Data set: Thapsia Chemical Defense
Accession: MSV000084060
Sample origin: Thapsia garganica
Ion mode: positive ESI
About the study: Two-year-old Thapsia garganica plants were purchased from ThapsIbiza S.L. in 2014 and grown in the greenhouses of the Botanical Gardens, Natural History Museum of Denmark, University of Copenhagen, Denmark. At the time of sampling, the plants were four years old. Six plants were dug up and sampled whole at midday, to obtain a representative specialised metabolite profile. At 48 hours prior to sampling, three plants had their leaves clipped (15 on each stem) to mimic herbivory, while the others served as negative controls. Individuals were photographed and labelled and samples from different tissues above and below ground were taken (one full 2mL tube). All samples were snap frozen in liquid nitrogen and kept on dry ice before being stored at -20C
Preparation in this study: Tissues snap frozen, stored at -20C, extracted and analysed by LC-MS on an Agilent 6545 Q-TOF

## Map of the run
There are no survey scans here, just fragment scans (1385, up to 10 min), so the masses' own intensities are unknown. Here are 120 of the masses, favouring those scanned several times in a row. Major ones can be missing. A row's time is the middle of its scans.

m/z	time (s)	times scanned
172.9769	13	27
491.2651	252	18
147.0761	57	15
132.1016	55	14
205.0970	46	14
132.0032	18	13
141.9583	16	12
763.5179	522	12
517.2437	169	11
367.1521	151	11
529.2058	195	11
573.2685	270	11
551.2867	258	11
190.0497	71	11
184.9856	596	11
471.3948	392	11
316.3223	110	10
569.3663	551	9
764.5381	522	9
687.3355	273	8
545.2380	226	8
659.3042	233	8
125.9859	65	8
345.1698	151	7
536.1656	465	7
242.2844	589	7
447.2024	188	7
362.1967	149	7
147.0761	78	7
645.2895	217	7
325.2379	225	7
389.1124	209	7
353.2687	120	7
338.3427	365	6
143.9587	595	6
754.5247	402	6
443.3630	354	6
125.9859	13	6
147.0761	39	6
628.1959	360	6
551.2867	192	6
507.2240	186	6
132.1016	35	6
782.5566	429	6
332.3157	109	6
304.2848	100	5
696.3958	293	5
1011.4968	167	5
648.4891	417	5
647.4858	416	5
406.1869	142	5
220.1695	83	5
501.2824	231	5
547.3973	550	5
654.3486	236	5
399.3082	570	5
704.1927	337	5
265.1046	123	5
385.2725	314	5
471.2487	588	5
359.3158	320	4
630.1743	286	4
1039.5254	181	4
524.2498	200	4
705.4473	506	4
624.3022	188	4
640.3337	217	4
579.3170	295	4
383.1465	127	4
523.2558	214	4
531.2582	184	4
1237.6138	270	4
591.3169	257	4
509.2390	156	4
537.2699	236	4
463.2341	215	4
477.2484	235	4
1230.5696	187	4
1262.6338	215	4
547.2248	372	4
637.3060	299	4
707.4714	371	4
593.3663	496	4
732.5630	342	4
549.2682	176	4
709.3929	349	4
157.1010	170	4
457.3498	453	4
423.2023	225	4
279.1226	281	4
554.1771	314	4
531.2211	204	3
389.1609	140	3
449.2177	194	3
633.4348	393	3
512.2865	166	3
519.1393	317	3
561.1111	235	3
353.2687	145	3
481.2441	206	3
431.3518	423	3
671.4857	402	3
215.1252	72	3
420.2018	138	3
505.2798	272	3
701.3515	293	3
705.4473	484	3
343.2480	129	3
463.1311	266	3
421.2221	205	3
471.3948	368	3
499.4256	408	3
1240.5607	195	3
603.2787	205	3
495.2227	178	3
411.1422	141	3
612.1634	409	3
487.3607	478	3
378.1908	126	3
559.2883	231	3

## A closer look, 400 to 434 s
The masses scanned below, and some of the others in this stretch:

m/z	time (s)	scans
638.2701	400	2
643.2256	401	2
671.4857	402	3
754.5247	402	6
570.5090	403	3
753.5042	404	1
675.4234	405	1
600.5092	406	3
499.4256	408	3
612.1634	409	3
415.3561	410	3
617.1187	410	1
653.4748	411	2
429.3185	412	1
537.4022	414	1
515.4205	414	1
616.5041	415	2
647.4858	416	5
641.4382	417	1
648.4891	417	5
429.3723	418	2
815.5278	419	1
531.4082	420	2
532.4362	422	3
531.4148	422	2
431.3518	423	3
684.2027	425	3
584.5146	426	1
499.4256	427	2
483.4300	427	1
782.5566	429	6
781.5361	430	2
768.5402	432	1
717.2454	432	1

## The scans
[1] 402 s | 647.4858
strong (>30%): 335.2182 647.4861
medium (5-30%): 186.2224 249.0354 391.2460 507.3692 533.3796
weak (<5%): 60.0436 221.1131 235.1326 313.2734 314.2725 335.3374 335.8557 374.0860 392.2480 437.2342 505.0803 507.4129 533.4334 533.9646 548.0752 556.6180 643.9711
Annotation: C37H68NaO7+; most likely C37H68O7 as [M+Na]+. No structure assigned. Likely class: Glycerolipids. This scan alone may not settle the call.

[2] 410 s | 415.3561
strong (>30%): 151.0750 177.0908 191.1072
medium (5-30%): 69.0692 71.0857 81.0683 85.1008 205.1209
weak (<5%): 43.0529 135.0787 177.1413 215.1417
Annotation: Peaks explained: 205.1209 C13H17O2+, 191.1072 C12H15O2+, 177.0908 C11H13O2+, 151.0750 C9H11O2+, 71.0857 C5H11+, 69.0692 C5H9+. Composition C28H47O2+; not identified further.
Possible structures for C28H46O2 [M+H]+ (probability):
CC(C)=CCCC(C)CCCC(C)CCCC1(C)CCc2cc(O)c(C)c(C)c2O1, p=0.15
CC(C)=CCCC(C)CCCC(C)CCCC1(C)CCc2c(C)c(O)cc(C)c2O1, p=0.07
none of these, p=0.78

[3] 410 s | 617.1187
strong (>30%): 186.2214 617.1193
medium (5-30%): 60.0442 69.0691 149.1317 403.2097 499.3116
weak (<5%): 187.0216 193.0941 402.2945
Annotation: By mass alone: 149.1317 C11H17+, 69.0691 C5H9+, 60.0442 C2H6NO+.

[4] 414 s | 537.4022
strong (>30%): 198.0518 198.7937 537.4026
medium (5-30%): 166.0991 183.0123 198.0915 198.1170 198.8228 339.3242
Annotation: Tentative composition C27H58N2O6P+. This scan alone may not settle the call.

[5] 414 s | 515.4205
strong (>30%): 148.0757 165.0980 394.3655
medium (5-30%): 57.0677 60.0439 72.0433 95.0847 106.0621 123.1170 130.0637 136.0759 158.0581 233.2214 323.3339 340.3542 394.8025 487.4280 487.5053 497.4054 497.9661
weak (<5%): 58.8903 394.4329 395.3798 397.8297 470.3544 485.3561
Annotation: C32H55N2O3+; most likely C32H54N2O3 as [M+H]+. No structure assigned.

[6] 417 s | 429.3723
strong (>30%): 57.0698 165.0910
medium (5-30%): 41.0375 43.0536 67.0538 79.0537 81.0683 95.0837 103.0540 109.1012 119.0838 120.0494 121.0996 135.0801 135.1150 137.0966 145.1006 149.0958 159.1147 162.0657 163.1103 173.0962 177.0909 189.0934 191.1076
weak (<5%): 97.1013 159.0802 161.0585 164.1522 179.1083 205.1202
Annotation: C29H49O2+; most likely C29H48O2 as [M+H]+. No structure assigned. Likely class: Prenol lipids.

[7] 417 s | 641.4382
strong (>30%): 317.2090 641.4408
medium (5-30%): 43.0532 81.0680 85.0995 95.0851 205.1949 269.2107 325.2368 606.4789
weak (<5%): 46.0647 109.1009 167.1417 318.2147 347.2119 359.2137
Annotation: By mass alone: 95.0851 C7H11+, 43.0532 C3H7+.

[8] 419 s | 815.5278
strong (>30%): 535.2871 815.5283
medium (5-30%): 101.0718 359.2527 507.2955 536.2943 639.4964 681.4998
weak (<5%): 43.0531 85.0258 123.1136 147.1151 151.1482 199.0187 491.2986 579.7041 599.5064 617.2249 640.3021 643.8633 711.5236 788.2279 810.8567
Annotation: Precursor loses C6H8O6 to 639.4964. By mass alone: 151.1482 C11H19+, 101.0718 C4H9N2O+, 43.0531 C3H7+.

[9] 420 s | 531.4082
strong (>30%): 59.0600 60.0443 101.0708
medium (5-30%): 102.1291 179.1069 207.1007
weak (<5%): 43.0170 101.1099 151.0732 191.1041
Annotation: By mass alone: 101.0708 C4H9N2O+, 60.0443 C2H6NO+, 59.0600 C2H7N2+.

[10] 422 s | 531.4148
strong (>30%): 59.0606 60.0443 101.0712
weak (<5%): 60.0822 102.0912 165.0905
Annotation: Formula candidates: C32H55N2O4+, score 0.53. Under C32H55N2O4+: fragments: 101.0712 C4H9N2O+, 60.0443 C2H6NO+, 59.0606 C2H7N2+.

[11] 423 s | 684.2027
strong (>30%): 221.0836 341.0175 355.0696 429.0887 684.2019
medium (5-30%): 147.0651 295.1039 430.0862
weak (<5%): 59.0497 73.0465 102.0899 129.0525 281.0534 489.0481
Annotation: Reads as siloxane background ion.

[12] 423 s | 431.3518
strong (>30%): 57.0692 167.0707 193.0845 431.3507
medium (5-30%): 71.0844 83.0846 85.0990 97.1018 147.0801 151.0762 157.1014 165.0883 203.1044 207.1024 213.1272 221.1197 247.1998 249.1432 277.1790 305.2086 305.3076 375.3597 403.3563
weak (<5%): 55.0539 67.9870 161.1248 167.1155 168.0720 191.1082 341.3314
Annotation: Precursor loses CO to 403.3563. C28H47O3+; most likely C28H46O3 as [M+H]+. No structure assigned.
Possible structures for C28H46O3 [M+H]+ (probability):
CC(=CCC1=C(O)C(C)=C(C)C(=O)C1=O)CCCC(C)CCCC(C)CCCC(C)C, p=0.25
CC1=C(C)C2=C(CCC(C)(CCCC(C)CCCC(C)CCCC(C)C)O2)C(=O)C1=O, p=0.19
2-hexadecyl-2,7,8-trimethyl-3,4-dihydrochromene-5,6-dione, CCCCCCCCCCCCCCCCC1(C)CCC2=C(O1)C(C)=C(C)C(=O)C2=O, p=0.03
none of these, p=0.53

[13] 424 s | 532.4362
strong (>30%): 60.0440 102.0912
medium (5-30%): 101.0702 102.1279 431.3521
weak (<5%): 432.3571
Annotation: By mass alone: 102.1279 C6H16N+, 60.0440 C2H6NO+. Formula candidates: C33H58NO4+, score 0.81.

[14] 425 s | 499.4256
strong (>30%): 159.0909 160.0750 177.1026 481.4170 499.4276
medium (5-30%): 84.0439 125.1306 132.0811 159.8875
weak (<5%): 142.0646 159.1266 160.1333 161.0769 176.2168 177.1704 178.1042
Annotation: Level 3: C32H54N2O2 | [M+H]+ | N-behenoyl-5-hydroxytryptamide or isomer | CCCCCCCCCCCCCCCCCCCCCC(=O)NCCc1c[nH]c2ccc(O)cc12 Chain, branch and double-bond positions are not determined.

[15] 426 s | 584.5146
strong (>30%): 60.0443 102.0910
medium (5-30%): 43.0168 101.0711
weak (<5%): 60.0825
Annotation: By mass alone: 101.0711 C4H9N2O+, 60.0443 C2H6NO+, 43.0168 C2H3O+. Formula candidates: C37H66N3O2+, score 0.59. If right, neutral C37H65N3O2, [M+H]+.

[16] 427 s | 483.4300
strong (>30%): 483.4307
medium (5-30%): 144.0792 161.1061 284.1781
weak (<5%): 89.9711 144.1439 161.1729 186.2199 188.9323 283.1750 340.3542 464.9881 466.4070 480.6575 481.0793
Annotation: Tentative composition C32H55N2O+. This scan alone may not settle the call.

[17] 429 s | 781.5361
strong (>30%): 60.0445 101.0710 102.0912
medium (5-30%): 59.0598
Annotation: By mass alone: 101.0710 C4H9N2O+, 60.0445 C2H6NO+, 59.0598 C2H7N2+.

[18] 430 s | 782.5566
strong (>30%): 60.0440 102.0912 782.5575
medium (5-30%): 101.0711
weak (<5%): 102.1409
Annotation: By mass alone: 101.0711 C4H9N2O+, 60.0440 C2H6NO+.

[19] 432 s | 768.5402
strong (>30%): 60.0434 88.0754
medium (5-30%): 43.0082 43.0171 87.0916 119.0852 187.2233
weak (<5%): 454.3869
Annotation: By mass alone: 119.0852 C9H11+, 88.0754 C4H10NO+, 87.0916 C4H11N2+, 60.0434 C2H6NO+, 43.0171 C2H3O+.

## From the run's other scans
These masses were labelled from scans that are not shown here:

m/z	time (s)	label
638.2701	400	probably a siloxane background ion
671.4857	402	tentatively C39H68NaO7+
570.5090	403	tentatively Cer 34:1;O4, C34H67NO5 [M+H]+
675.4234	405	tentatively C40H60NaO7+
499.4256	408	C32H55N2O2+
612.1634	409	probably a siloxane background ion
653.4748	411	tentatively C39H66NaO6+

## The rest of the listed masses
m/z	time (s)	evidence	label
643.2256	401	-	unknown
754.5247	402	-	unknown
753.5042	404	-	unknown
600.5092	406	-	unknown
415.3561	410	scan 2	C28H47O2+
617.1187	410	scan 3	unknown
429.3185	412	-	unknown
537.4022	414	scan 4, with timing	tentatively C27H58N2O6P+, though it may just be [M+Na]+ of the molecule that gives 515.4205 (C32H54N2O3)
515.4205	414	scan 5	probably C32H54N2O3 [M+H]+
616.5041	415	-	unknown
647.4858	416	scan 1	probably C37H68O7 [M+Na]+
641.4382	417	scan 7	unknown
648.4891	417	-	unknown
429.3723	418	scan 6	probably C29H48O2 [M+H]+
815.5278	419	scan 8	unknown
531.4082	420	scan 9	unknown
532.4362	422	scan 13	unknown
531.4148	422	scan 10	unknown
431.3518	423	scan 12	probably C28H46O3 [M+H]+
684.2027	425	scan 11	probably a siloxane background ion
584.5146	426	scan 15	unknown
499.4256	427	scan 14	tentatively N-behenoyl-5-hydroxytryptamide or an isomer, C32H54N2O2 [M+H]+
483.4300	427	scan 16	tentatively C32H55N2O+
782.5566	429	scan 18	unknown
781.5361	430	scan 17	unknown
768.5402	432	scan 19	unknown
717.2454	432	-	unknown